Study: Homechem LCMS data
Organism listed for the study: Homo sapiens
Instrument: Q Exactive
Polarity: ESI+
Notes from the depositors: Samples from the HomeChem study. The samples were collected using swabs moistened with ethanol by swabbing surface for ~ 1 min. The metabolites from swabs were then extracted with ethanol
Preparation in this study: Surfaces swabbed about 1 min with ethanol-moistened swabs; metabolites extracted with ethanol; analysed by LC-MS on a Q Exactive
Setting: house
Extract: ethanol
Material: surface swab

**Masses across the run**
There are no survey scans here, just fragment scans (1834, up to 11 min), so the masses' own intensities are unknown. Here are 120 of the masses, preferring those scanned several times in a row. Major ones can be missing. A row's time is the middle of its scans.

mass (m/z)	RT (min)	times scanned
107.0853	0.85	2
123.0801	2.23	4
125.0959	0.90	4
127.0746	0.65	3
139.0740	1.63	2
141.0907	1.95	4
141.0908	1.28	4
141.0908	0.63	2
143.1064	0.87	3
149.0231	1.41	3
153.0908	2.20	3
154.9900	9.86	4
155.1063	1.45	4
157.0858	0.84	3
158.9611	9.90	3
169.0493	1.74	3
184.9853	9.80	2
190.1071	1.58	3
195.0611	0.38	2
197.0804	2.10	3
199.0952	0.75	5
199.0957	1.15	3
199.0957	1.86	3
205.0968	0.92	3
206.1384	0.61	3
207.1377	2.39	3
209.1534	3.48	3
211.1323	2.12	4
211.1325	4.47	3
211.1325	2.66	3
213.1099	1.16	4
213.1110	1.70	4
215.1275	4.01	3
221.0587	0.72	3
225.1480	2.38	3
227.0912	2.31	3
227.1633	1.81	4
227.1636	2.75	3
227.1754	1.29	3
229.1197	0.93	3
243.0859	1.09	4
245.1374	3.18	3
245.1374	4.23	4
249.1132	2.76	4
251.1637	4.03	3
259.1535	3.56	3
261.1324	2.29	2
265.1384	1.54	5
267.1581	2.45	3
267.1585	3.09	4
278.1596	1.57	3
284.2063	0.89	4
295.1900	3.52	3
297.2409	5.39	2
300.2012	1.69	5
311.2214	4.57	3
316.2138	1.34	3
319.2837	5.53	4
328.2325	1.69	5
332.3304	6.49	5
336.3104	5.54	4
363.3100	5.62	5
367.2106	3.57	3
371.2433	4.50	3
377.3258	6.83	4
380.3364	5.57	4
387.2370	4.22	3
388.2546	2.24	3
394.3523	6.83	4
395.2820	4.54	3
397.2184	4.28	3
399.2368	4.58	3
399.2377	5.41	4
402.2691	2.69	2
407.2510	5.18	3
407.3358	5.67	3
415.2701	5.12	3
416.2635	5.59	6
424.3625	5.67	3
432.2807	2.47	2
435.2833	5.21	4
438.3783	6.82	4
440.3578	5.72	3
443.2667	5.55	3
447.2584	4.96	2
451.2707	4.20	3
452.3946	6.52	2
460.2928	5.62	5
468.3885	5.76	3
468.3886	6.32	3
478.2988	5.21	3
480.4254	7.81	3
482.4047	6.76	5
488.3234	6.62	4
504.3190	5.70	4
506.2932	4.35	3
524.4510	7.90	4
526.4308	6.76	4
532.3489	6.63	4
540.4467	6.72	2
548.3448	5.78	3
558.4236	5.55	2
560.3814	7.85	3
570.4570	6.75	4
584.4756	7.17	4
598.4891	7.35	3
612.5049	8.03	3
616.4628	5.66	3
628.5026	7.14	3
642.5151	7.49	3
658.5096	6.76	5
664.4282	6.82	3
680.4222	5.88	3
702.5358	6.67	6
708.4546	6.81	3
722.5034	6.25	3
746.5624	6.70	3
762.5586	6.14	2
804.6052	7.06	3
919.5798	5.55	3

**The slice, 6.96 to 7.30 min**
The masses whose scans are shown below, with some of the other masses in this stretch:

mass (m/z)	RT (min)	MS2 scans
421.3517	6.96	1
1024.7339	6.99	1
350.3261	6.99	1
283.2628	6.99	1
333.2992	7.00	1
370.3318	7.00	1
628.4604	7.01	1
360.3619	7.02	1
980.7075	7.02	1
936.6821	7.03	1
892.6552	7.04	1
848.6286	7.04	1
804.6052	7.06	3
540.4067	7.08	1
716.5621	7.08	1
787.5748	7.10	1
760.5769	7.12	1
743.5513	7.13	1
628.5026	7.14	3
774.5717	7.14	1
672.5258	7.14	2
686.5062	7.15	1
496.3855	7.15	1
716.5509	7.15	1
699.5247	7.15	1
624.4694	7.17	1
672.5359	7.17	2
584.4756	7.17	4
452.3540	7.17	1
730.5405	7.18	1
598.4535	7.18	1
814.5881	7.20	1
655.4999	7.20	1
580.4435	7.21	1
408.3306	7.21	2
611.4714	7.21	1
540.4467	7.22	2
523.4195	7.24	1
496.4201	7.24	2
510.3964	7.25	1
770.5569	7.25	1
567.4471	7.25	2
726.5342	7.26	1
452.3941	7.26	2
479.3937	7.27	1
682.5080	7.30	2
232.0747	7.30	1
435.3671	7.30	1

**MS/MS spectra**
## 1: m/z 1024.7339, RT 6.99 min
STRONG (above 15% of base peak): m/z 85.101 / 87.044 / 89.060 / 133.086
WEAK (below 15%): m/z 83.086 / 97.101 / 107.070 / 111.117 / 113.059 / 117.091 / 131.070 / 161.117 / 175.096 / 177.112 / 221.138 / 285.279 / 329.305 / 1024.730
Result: [M+NH4]+ of C50H102O19; a weak lead is CCCCCCCCCCCCCCOCCOCCOCCOCCOCCOCCOCCOCCOCCOCCOCCOCCOCCOCCOCCOCCOCCOCCO or something close to it. Estimated probability 0.51.
Peaks: 1024.730 C50H106NO19+ (precursor); 177.112 C8H17O4+; 133.086 C6H13O3+; 117.091 C6H13O2+; 89.060 C4H9O2+; 87.044 C4H7O2+; 85.101 C6H13+
Ranked candidates for C50H102O19 [M+NH4]+: CCCCCCCCCCCCCCOCCOCCOCCOCCOCCOCCOCCOCCOCCOCCOCCOCCOCCOCCOCCOCCOCCOCCO (33%); none of these (67%)

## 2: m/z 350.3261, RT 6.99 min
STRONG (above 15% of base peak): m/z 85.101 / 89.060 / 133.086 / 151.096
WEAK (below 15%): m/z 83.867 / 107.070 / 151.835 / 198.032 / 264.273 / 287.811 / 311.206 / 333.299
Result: [M+NH4]+ of C19H40O4; a weak lead is 2-[2-(2-tridecoxyethoxy)ethoxy]ethanol, CCCCCCCCCCCCCOCCOCCOCCO or something close to it. Estimated probability 0.55. Class: Organooxygen compounds.
Peaks: 333.299 C19H41O4+ loss of NH3; 151.096 C6H15O4+; 107.070 C4H11O3+; 85.101 C6H13+

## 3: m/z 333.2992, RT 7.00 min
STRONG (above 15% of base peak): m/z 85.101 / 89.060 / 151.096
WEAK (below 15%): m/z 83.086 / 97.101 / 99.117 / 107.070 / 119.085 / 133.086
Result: Elutes with scan 2, and together they fit one molecule, C19H40O4, as [M+NH4]+ there and [M+H]+ here. [M+H]+ of C19H40O4; a weak lead is 2-[2-(2-tridecoxyethoxy)ethoxy]ethanol, CCCCCCCCCCCCCOCCOCCOCCO or something close to it. Estimated probability 0.62. Class: Organooxygen compounds.
Peaks: 151.096 C6H15O4+; 107.070 C4H11O3+; 85.101 C6H13+

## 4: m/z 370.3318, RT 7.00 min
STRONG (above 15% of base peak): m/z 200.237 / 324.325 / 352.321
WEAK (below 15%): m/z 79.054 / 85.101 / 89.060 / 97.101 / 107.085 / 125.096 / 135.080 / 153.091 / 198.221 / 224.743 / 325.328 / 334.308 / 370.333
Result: Likely formula C22H43NO3 ([M+H]+, ion C22H44NO3+). Estimated probability 0.97. Class: Fatty Acyls.
Peaks: 370.333 C22H44NO3+ (precursor); 352.321 C22H42NO2+ loss of H2O; 324.325 C21H42NO+ loss of CH2O2; 200.237 C13H30N+; 198.221 C13H28N+; 153.091 C9H13O2+; 125.096 C8H13O+; 107.085 C8H11+
Ranked candidates for C22H43NO3 [M+H]+: CCCCCCCCCCCCCNC(=O)CCCCCCCC(=O)O (in silico) (10%); CC(C)CCCCCCCCCCNC(=O)CCCCCCCC(=O)O (in silico) (3%); none of these (87%)

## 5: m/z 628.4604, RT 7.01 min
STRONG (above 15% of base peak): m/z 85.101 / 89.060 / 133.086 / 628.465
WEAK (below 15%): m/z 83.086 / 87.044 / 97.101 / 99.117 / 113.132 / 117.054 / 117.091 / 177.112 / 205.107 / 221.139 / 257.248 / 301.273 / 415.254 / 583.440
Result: Likely formula C31H62O11 ([M+NH4]+, ion C31H66NO11+). Estimated probability 0.97. Class: Carboxylic acids and derivatives.
Peaks: 628.465 C31H66NO11+ (precursor); 583.440 C30H63O10+ loss of CH3NO; 415.254 C18H39O10+; 257.248 C16H33O2+; 221.139 C10H21O5+; 205.107 C9H17O5+; 177.112 C8H17O4+; 133.086 C6H13O3+; 117.091 C6H13O2+; 117.054 C5H9O3+; 97.101 C7H13+; 89.060 C4H9O2+; 87.044 C4H7O2+; 85.101 C6H13+
Ranked candidates for C31H62O11 [M+NH4]+: CCCCCCCCCCCCOCCOCCOCCOCCOCCOCCOCCOCCOCCC(=O)O (8%); CCCCCCCCCCCCOCCOCCOCCOCCOCCOCCOCCOCCOCCOC=O (in silico) (4%); none of these (88%)

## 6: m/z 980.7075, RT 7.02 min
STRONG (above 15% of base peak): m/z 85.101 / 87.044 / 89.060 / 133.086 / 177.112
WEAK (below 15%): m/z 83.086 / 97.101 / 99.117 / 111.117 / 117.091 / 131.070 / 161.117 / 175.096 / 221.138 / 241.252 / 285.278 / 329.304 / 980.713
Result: [M+NH4]+ of C48H98O18; a weak lead is CCCCCCCCCCCCCCOCCOCCOCCOCCOCCOCCOCCOCCOCCOCCOCCOCCOCCOCCOCCOCCOCCO or something close to it. Estimated probability 0.51.
Peaks: 980.713 C48H102NO18+ (precursor); 285.278 C18H37O2+; 177.112 C8H17O4+; 133.086 C6H13O3+; 131.070 C6H11O3+; 117.091 C6H13O2+; 97.101 C7H13+; 89.060 C4H9O2+; 87.044 C4H7O2+; 85.101 C6H13+
Ranked candidates for C48H98O18 [M+NH4]+: CCCCCCCCCCCCCCOCCOCCOCCOCCOCCOCCOCCOCCOCCOCCOCCOCCOCCOCCOCCOCCOCCO (30%); none of these (70%)

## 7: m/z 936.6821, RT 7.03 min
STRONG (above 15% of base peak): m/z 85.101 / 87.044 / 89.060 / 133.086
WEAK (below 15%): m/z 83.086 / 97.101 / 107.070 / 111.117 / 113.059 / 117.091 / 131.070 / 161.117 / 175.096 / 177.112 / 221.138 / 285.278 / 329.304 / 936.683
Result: [M+NH4]+ of C46H94O17; a weak lead is CCCCCCCCCCCCCCOCCOCCOCCOCCOCCOCCOCCOCCOCCOCCOCCOCCOCCOCCOCCOCCO or something close to it. Estimated probability 0.52. Class: Organooxygen compounds.
Peaks: 936.683 C46H98NO17+ (precursor); 177.112 C8H17O4+; 133.086 C6H13O3+; 117.091 C6H13O2+; 89.060 C4H9O2+; 87.044 C4H7O2+; 85.101 C6H13+
Ranked candidates for C46H94O17 [M+NH4]+: CCCCCCCCCCCCCCOCCOCCOCCOCCOCCOCCOCCOCCOCCOCCOCCOCCOCCOCCOCCOCCO (41%); none of these (59%)

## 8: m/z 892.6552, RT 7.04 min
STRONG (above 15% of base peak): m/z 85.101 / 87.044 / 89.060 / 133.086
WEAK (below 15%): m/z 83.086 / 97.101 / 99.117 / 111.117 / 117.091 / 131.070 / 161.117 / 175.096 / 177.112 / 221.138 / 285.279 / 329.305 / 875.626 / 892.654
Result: [M+NH4]+ of C44H90O16; a weak lead is CCCCCCCCCCCCCCOCCOCCOCCOCCOCCOCCOCCOCCOCCOCCOCCOCCOCCOCCOCCO or something close to it. Estimated probability 0.52.
Peaks: 892.654 C44H94NO16+ (precursor); 177.112 C8H17O4+; 133.086 C6H13O3+; 117.091 C6H13O2+; 97.101 C7H13+; 89.060 C4H9O2+; 87.044 C4H7O2+; 85.101 C6H13+
Ranked candidates for C44H90O16 [M+NH4]+: CCCCCCCCCCCCCCOCCOCCOCCOCCOCCOCCOCCOCCOCCOCCOCCOCCOCCOCCOCCO (33%); none of these (67%)

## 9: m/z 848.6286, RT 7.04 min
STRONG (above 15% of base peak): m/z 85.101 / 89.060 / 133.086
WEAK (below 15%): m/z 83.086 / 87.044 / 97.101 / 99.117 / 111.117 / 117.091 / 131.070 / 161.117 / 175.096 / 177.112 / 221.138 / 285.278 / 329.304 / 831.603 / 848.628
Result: Likely formula C42H86O15 ([M+NH4]+, ion C42H90NO15+). Estimated probability 0.79. Class: Organooxygen compounds.
Peaks: 848.628 C42H90NO15+ (precursor); 177.112 C8H17O4+; 133.086 C6H13O3+; 117.091 C6H13O2+; 97.101 C7H13+; 89.060 C4H9O2+; 87.044 C4H7O2+; 85.101 C6H13+; 83.086 C6H11+
Ranked candidates for C42H86O15 [M+NH4]+: CCCCCCCCCCCCCCOCCOCCOCCOCCOCCOCCOCCOCCOCCOCCOCCOCCOCCOCCO (47%); none of these (53%)

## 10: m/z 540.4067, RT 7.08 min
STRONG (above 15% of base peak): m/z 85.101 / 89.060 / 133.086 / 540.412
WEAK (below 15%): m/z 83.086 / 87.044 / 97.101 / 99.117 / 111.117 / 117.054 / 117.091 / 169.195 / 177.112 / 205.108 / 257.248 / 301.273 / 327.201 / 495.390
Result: Likely formula C27H54O9 ([M+NH4]+, ion C27H58NO9+). Estimated probability 0.95. Class: Carboxylic acids and derivatives.
Peaks: 540.412 C27H58NO9+ (precursor); 495.390 C26H55O8+ loss of CH3NO; 327.201 C14H31O8+; 301.273 C18H37O3+; 257.248 C16H33O2+; 205.108 C9H17O5+; 177.112 C8H17O4+; 133.086 C6H13O3+; 117.091 C6H13O2+; 111.117 C8H15+; 97.101 C7H13+; 89.060 C4H9O2+; 87.044 C4H7O2+; 85.101 C6H13+

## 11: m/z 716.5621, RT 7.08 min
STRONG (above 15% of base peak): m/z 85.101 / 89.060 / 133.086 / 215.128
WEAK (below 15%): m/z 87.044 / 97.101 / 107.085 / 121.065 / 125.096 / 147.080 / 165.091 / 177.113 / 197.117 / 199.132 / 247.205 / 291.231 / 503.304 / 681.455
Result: By mass alone: 133.086 C6H13O3+, 125.096 C8H13O+, 97.101 C7H13+, 89.060 C4H9O2+, 87.044 C4H7O2+, 85.101 C6H13+.

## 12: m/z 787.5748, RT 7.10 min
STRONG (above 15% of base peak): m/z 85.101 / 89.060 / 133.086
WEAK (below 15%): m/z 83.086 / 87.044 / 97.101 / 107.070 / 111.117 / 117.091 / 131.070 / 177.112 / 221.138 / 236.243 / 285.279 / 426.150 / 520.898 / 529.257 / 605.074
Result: [M+H]+ of C40H82O14; a weak lead is CCCCCCCCCCCCCCOCCOCCOCCOCCOCCOCCOCCOCCOCCOCCOCCOCCOCCO or something close to it. Estimated probability 0.52.
Peaks: 177.112 C8H17O4+; 133.086 C6H13O3+; 117.091 C6H13O2+; 97.101 C7H13+; 89.060 C4H9O2+; 87.044 C4H7O2+; 85.101 C6H13+
Ranked candidates for C40H82O14 [M+H]+: CCCCCCCCCCCCCCOCCOCCOCCOCCOCCOCCOCCOCCOCCOCCOCCOCCOCCO (41%); none of these (59%)

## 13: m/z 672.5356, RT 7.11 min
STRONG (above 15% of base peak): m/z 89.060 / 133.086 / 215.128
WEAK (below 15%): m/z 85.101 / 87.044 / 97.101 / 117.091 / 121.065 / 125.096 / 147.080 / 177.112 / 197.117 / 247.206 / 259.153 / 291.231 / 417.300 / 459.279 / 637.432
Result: By mass alone: 133.086 C6H13O3+, 125.096 C8H13O+, 97.101 C7H13+, 89.060 C4H9O2+, 87.044 C4H7O2+, 85.101 C6H13+.

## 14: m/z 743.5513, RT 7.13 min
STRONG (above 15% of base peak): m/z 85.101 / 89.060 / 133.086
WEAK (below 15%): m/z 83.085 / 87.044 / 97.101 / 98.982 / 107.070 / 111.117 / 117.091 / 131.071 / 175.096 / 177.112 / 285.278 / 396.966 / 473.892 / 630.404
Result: [M+H]+ of C38H78O13; a weak lead is CCCCCCCCCCCCCCOCCOCCOCCOCCOCCOCCOCCOCCOCCOCCOCCOCCO or something close to it. Estimated probability 0.53. Class: Organooxygen compounds.
Peaks: 177.112 C8H17O4+; 133.086 C6H13O3+; 117.091 C6H13O2+; 97.101 C7H13+; 89.060 C4H9O2+; 87.044 C4H7O2+; 85.101 C6H13+; 83.085 C6H11+

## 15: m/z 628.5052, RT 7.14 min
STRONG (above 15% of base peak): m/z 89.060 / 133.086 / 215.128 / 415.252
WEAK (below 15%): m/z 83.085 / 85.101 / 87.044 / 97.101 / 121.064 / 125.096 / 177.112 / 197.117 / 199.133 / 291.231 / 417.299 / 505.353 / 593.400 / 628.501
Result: By mass alone: 133.086 C6H13O3+, 89.060 C4H9O2+, 87.044 C4H7O2+, 85.101 C6H13+.

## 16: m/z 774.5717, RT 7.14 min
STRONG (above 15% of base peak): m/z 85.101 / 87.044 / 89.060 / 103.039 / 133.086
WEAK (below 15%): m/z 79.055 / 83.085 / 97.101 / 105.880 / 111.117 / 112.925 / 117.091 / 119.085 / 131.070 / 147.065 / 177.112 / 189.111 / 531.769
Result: By mass alone: 133.086 C6H13O3+, 131.070 C6H11O3+, 119.085 C9H11+, 117.091 C6H13O2+, 111.117 C8H15+, 103.039 C4H7O3+, 97.101 C7H13+, 89.060 C4H9O2+, 87.044 C4H7O2+, 85.101 C6H13+, 83.085 C6H11+, 79.055 C6H7+.

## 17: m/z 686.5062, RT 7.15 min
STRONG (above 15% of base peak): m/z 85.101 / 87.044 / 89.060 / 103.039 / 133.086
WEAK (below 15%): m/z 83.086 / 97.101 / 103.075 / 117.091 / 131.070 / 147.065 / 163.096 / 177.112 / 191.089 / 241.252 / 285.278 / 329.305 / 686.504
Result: Likely formula C34H68O12 ([M+NH4]+, ion C34H72NO12+). Estimated probability 0.97. Class: Carboxylic acids and derivatives.
Peaks: 686.504 C34H72NO12+ (precursor); 177.112 C8H17O4+; 147.065 C6H11O4+; 133.086 C6H13O3+; 131.070 C6H11O3+; 117.091 C6H13O2+; 103.075 C5H11O2+; 103.039 C4H7O3+; 97.101 C7H13+; 89.060 C4H9O2+; 87.044 C4H7O2+; 85.101 C6H13+; 83.086 C6H11+
Ranked candidates for C34H68O12 [M+NH4]+: CCCCCCCCCCCCCCOCCOCCOCCOCCOCCOCCOCCOCCOCCOCC(=O)O (11%); CCCCCCCCCCOCCOCCOCCOCCOCCOCCOCCOCCOCCOCC(=O)OC(C)(C)C (7%); CCCCCCCCCCCCCCOC(=O)COCCOCCOCCOCCOCCOCCOCCOCCOCCO (in silico) (5%); none of these (77%)

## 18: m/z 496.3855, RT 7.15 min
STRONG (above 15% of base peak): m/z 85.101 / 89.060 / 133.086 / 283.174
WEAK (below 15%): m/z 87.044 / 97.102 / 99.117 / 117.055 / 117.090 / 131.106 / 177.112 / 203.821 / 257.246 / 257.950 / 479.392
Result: Likely formula C25H50O8 ([M+NH4]+, ion C25H54NO8+). Estimated probability 0.74. Class: Carboxylic acids and derivatives.
Peaks: 283.174 C12H27O7+; 257.246 C16H33O2+; 177.112 C8H17O4+; 133.086 C6H13O3+; 117.090 C6H13O2+; 117.055 C5H9O3+; 89.060 C4H9O2+; 85.101 C6H13+
Ranked candidates for C25H50O8 [M+NH4]+: CCCCCCCCCCCCOCCOCCOCCOCCOCCOCCOC=O (in silico) (16%); none of these (84%)

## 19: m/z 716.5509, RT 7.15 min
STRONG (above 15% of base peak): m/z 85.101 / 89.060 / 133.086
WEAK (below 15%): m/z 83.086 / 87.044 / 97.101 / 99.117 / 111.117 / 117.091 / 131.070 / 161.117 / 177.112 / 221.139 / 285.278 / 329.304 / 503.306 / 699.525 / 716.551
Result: [M+NH4]+ of C36H74O12; a weak lead is CCCCCCCCCCCCCCOCCOCCOCCOCCOCCOCCOCCOCCOCCOCCOCCO or something close to it. Estimated probability 0.69. Class: Organooxygen compounds.
Peaks: 716.551 C36H78NO12+ (precursor); 699.525 C36H75O12+ loss of NH3; 285.278 C18H37O2+; 177.112 C8H17O4+; 133.086 C6H13O3+; 117.091 C6H13O2+; 97.101 C7H13+; 89.060 C4H9O2+; 87.044 C4H7O2+; 85.101 C6H13+

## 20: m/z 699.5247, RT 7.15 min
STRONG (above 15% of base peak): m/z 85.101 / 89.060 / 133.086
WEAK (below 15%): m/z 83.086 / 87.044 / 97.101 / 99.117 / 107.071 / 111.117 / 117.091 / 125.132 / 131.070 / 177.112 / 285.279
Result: Elutes with scan 19, and together they fit one molecule, C36H74O12, as [M+NH4]+ there and [M+H]+ here. [M+H]+ of C36H74O12; a weak lead is CCCCCCCCCCCCCCOCCOCCOCCOCCOCCOCCOCCOCCOCCOCCOCCO or something close to it. Estimated probability 0.58. Class: Organooxygen compounds.
Peaks: 177.112 C8H17O4+; 133.086 C6H13O3+; 117.091 C6H13O2+; 97.101 C7H13+; 89.060 C4H9O2+; 87.044 C4H7O2+; 85.101 C6H13+

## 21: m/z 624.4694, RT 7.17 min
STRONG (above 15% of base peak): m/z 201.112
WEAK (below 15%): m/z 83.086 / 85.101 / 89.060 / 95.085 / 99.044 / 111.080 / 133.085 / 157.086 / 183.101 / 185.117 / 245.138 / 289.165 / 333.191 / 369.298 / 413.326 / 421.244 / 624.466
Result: Tentative composition C32H66NO10+. A better scan would help confirm this. Estimated probability 0.63.
Peaks: 624.466 C32H66NO10+ (precursor); 333.191 C16H29O7+; 289.165 C14H25O6+; 245.138 C12H21O5+; 201.112 C10H17O4+; 185.117 C10H17O3+; 183.101 C10H15O3+; 157.086 C8H13O3+; 111.080 C7H11O+; 99.044 C5H7O2+; 89.060 C4H9O2+; 85.101 C6H13+; 83.086 C6H11+
Ranked candidates for C32H62O10 [M+NH4]+: CCCCCCC=CCCCCCCCC(=O)OCCOCCOCCOCCOCCOCCOCCOCCO (in silico) (11%); none of these (89%)

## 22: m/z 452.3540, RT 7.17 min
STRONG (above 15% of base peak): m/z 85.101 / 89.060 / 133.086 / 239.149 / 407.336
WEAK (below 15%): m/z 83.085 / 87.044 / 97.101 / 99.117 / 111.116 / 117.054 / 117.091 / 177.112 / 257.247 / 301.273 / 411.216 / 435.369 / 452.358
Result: By mass alone: 133.086 C6H13O3+, 117.054 C5H9O3+, 97.101 C7H13+, 89.060 C4H9O2+, 85.101 C6H13+.

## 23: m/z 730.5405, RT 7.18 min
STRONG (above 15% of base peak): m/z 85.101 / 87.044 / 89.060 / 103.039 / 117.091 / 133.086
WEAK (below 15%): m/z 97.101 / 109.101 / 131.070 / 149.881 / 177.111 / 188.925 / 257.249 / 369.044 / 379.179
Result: By mass alone: 133.086 C6H13O3+, 131.070 C6H11O3+, 117.091 C6H13O2+, 103.039 C4H7O3+, 97.101 C7H13+, 89.060 C4H9O2+, 87.044 C4H7O2+, 85.101 C6H13+.

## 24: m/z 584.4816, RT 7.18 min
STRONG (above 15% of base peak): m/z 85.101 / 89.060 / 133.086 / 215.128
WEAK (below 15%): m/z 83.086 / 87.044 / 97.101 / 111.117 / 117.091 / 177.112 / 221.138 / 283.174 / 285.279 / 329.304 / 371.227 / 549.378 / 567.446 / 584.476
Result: By mass alone: 133.086 C6H13O3+, 117.091 C6H13O2+, 97.101 C7H13+, 89.060 C4H9O2+, 87.044 C4H7O2+, 85.101 C6H13+.

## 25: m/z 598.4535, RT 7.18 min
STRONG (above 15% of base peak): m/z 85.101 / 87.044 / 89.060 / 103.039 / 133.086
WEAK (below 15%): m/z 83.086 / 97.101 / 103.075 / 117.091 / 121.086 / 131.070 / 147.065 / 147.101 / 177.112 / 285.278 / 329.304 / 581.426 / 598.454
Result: [M+NH4]+ of C30H60O10; probably CCCCCCCCCCCCCCOCCOCCOCCOCCOCCOCCOCCOCC(=O)O or a near isomer. Estimated probability 0.72. Class: Carboxylic acids and derivatives.
Peaks: 598.454 C30H64NO10+ (precursor); 581.426 C30H61O10+ loss of NH3; 285.278 C18H37O2+; 177.112 C8H17O4+; 147.065 C6H11O4+; 133.086 C6H13O3+; 131.070 C6H11O3+; 117.091 C6H13O2+; 103.075 C5H11O2+; 103.039 C4H7O3+; 97.101 C7H13+; 89.060 C4H9O2+; 87.044 C4H7O2+; 85.101 C6H13+

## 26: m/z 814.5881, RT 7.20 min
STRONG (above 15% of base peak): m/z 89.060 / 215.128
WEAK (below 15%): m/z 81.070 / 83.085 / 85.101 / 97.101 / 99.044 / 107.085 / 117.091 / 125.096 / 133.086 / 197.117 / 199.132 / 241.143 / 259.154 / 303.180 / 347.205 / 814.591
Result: Tentative composition C41H84NO14+. Estimated probability 0.58.
Peaks: 814.591 C41H84NO14+ (precursor); 303.180 C15H27O6+; 259.154 C13H23O5+; 215.128 C11H19O4+; 199.132 C11H19O3+; 197.117 C11H17O3+; 133.086 C6H13O3+; 125.096 C8H13O+; 99.044 C5H7O2+; 97.101 C7H13+; 89.060 C4H9O2+; 85.101 C6H13+
Ranked candidates for C41H80O14 [M+NH4]+: CCCCCCCCCCCCOCCOCCOCCOCCOCCOCCOCCOCCOCCOCCOC(=O)CCCCCCCC(=O)O (in silico) (19%); none of these (81%)

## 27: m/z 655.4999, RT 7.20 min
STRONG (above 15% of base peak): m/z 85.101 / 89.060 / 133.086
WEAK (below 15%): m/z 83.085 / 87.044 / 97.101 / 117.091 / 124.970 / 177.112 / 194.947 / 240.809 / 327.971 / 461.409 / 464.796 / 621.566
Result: By mass alone: 133.086 C6H13O3+, 117.091 C6H13O2+, 97.101 C7H13+, 89.060 C4H9O2+, 87.044 C4H7O2+, 85.101 C6H13+, 83.085 C6H11+.

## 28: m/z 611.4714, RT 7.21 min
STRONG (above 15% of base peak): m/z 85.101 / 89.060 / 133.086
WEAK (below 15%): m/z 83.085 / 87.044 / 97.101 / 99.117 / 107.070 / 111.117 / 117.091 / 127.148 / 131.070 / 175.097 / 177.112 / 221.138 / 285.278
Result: Tentative composition C32H67O10+. Another ion of the same compound would help confirm this. Estimated probability 0.79.
Peaks: 177.112 C8H17O4+; 133.086 C6H13O3+; 117.091 C6H13O2+; 97.101 C7H13+; 89.060 C4H9O2+; 87.044 C4H7O2+; 85.101 C6H13+; 83.085 C6H11+

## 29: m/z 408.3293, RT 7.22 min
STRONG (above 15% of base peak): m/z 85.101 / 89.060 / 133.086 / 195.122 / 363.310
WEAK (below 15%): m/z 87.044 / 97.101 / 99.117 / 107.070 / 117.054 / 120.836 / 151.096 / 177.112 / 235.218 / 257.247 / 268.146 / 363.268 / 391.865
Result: [M+NH4]+ of C21H42O6; a weak lead is 2-[2-[2-(2-dodecoxyethoxy)ethoxy]ethoxy]ethyl formate, CCCCCCCCCCCCOCCOCCOCCOCCOC=O or something close to it. Estimated probability 0.56. Class: Carboxylic acids and derivatives.
Peaks: 363.310 C20H43O5+ loss of CH3NO; 195.122 C8H19O5+; 151.096 C6H15O4+; 107.070 C4H11O3+; 85.101 C6H13+

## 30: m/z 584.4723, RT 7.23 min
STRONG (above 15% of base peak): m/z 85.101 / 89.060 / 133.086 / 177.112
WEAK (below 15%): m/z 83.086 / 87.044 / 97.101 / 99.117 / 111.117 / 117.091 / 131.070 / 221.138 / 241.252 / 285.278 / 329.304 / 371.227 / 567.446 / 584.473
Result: [M+NH4]+ of C30H62O9; a weak lead is CCCCCCCCCCCCCCOCCOCCOCCOCCOCCOCCOCCOCCO or something close to it. Estimated probability 0.65. Class: Organooxygen compounds.
Peaks: 584.473 C30H66NO9+ (precursor); 567.446 C30H63O9+ loss of NH3; 371.227 C16H35O9+; 285.278 C18H37O2+; 177.112 C8H17O4+; 133.086 C6H13O3+; 117.091 C6H13O2+; 97.101 C7H13+; 89.060 C4H9O2+; 87.044 C4H7O2+; 85.101 C6H13+

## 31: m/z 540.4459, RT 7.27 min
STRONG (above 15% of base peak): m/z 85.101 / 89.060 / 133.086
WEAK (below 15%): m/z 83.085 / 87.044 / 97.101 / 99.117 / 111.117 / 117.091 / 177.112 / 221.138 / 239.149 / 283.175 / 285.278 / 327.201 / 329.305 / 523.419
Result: [M+NH4]+ of C28H58O8; a weak lead is CCCCCCCCCCCCCCOCCOCCOCCOCCOCCOCCOCCO or something close to it. Estimated probability 0.52. Class: Organooxygen compounds.
Peaks: 523.419 C28H59O8+ loss of NH3; 327.201 C14H31O8+; 285.278 C18H37O2+; 117.091 C6H13O2+; 97.101 C7H13+; 85.101 C6H13+; 83.085 C6H11+

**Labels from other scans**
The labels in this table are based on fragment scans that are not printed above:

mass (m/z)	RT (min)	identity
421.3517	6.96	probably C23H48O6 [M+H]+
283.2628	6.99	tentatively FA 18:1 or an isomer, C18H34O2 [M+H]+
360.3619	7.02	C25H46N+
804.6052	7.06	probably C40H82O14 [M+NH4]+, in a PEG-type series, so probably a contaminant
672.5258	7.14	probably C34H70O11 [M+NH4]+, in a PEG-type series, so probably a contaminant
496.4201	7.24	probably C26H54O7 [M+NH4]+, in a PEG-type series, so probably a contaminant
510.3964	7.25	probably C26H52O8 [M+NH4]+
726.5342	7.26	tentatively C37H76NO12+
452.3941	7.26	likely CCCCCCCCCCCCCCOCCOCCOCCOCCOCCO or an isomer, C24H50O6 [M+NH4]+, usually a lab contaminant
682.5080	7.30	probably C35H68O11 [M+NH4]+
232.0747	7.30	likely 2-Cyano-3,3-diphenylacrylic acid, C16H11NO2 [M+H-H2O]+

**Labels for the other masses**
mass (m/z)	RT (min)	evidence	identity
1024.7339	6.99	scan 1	tentatively CCCCCCCCCCCCCCOCCOCCOCCOCCOCCOCCOCCOCCOCCOCCOCCOCCOCCOCCOCCOCCOCCOCCO or an isomer, C50H102O19 [M+NH4]+, usually a lab contaminant
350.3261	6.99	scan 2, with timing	probably [M+NH4]+ of the molecule that gives 333.2992 (tentatively 2-[2-(2-tridecoxyethoxy)ethoxy]ethanol or an isomer), usually a lab contaminant
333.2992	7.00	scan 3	tentatively 2-[2-(2-tridecoxyethoxy)ethoxy]ethanol or an isomer, C19H40O4 [M+H]+, usually a lab contaminant
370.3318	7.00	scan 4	probably C22H43NO3 [M+H]+
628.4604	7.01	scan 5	probably C31H62O11 [M+NH4]+
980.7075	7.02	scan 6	tentatively CCCCCCCCCCCCCCOCCOCCOCCOCCOCCOCCOCCOCCOCCOCCOCCOCCOCCOCCOCCOCCOCCO or an isomer, C48H98O18 [M+NH4]+, usually a lab contaminant
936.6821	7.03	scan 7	tentatively CCCCCCCCCCCCCCOCCOCCOCCOCCOCCOCCOCCOCCOCCOCCOCCOCCOCCOCCOCCOCCO or an isomer, C46H94O17 [M+NH4]+, usually a lab contaminant
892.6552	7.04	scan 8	tentatively CCCCCCCCCCCCCCOCCOCCOCCOCCOCCOCCOCCOCCOCCOCCOCCOCCOCCOCCOCCO or an isomer, C44H90O16 [M+NH4]+, usually a lab contaminant
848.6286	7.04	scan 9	probably C42H86O15 [M+NH4]+, in a PEG-type series, so probably a contaminant
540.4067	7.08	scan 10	probably C27H54O9 [M+NH4]+
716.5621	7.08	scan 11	unlabelled
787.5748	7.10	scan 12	tentatively CCCCCCCCCCCCCCOCCOCCOCCOCCOCCOCCOCCOCCOCCOCCOCCOCCOCCO or an isomer, C40H82O14 [M+H]+, usually a lab contaminant
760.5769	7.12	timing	probably [M+NH4]+ of the molecule that gives 743.5513 (C38H78O13), usually a lab contaminant
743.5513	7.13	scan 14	tentatively CCCCCCCCCCCCCCOCCOCCOCCOCCOCCOCCOCCOCCOCCOCCOCCOCCO or an isomer, C38H78O13 [M+H]+, usually a lab contaminant
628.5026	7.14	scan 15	unlabelled
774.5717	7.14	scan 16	unlabelled
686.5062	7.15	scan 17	probably C34H68O12 [M+NH4]+
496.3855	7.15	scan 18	probably C25H50O8 [M+NH4]+
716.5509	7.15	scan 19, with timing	probably [M+NH4]+ of the molecule that gives 699.5247 (C36H74O12), usually a lab contaminant
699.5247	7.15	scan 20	tentatively CCCCCCCCCCCCCCOCCOCCOCCOCCOCCOCCOCCOCCOCCOCCOCCO or an isomer, C36H74O12 [M+H]+, usually a lab contaminant
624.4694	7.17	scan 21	tentatively C32H66NO10+
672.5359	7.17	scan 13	unlabelled
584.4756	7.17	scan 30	tentatively CCCCCCCCCCCCCCOCCOCCOCCOCCOCCOCCOCCOCCO or an isomer, C30H62O9 [M+NH4]+, usually a lab contaminant
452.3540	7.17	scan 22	unlabelled
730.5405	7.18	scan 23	unlabelled
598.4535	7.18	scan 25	likely CCCCCCCCCCCCCCOCCOCCOCCOCCOCCOCCOCCOCC(=O)O or an isomer, C30H60O10 [M+NH4]+, usually a lab contaminant
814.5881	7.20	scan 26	tentatively C41H84NO14+
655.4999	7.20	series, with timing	probably [M+H]+ of the molecule that gives 672.5258 (C34H70O11), in a PEG-type series, so probably a contaminant
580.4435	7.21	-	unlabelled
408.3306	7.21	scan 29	tentatively 2-[2-[2-(2-dodecoxyethoxy)ethoxy]ethoxy]ethyl formate or an isomer, C21H42O6 [M+NH4]+, usually a lab contaminant
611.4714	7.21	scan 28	tentatively C32H67O10+, in a PEG-type series, so probably a contaminant
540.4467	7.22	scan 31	tentatively CCCCCCCCCCCCCCOCCOCCOCCOCCOCCOCCOCCO or an isomer, C28H58O8 [M+NH4]+, usually a lab contaminant
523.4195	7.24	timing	probably [M+H]+ of the molecule that gives 540.4467 (tentatively CCCCCCCCCCCCCCOCCOCCOCCOCCOCCOCCOCCO or an isomer), usually a lab contaminant
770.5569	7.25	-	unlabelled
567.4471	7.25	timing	probably [M+H]+ of the molecule that gives 584.4756 (tentatively CCCCCCCCCCCCCCOCCOCCOCCOCCOCCOCCOCCOCCO or an isomer), usually a lab contaminant
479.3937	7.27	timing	probably [M+H]+ of the molecule that gives 496.4201 (C26H54O7), in a PEG-type series, so probably a contaminant
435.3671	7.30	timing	probably [M+H]+ of the molecule that gives 452.3941 (likely CCCCCCCCCCCCCCOCCOCCOCCOCCOCCO or an isomer), usually a lab contaminant

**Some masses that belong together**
- At 7.00 min, 2 masses probably come from one molecule, tentatively 2-[2-(2-tridecoxyethoxy)ethoxy]ethanol or an isomer (C19H40O4), usually a lab contaminant: 333.2992 [M+H]+ and 350.3261 [M+NH4]+.
- At 7.13 min, 2 masses probably come from one molecule, tentatively CCCCCCCCCCCCCCOCCOCCOCCOCCOCCOCCOCCOCCOCCOCCOCCOCCO or an isomer (C38H78O13), usually a lab contaminant: 743.5513 [M+H]+ and 760.5769 [M+NH4]+.
- At 7.14 min, 2 masses probably come from one molecule, C34H70O11, in a PEG-type series, so probably a contaminant: 672.5258 [M+NH4]+ and 655.4999 [M+H]+.
- At 7.15 min, 2 masses probably come from one molecule, tentatively CCCCCCCCCCCCCCOCCOCCOCCOCCOCCOCCOCCOCCOCCOCCOCCO or an isomer (C36H74O12), usually a lab contaminant: 699.5247 [M+H]+ and 716.5509 [M+NH4]+.
- At 7.17 min, 2 masses probably come from one molecule, tentatively CCCCCCCCCCCCCCOCCOCCOCCOCCOCCOCCOCCOCCO or an isomer (C30H62O9), usually a lab contaminant: 584.4756 [M+NH4]+ and 567.4471 [M+H]+.
- At 7.22 min, 2 masses probably come from one molecule, tentatively CCCCCCCCCCCCCCOCCOCCOCCOCCOCCOCCOCCO or an isomer (C28H58O8), usually a lab contaminant: 540.4467 [M+NH4]+ and 523.4195 [M+H]+.
- At 7.24 min, 2 masses probably come from one molecule, C26H54O7, in a PEG-type series, so probably a contaminant: 496.4201 [M+NH4]+ and 479.3937 [M+H]+.
- At 7.26 min, 2 masses probably come from one molecule, likely CCCCCCCCCCCCCCOCCOCCOCCOCCOCCO or an isomer (C24H50O6), usually a lab contaminant: 452.3941 [M+NH4]+ and 435.3671 [M+H]+.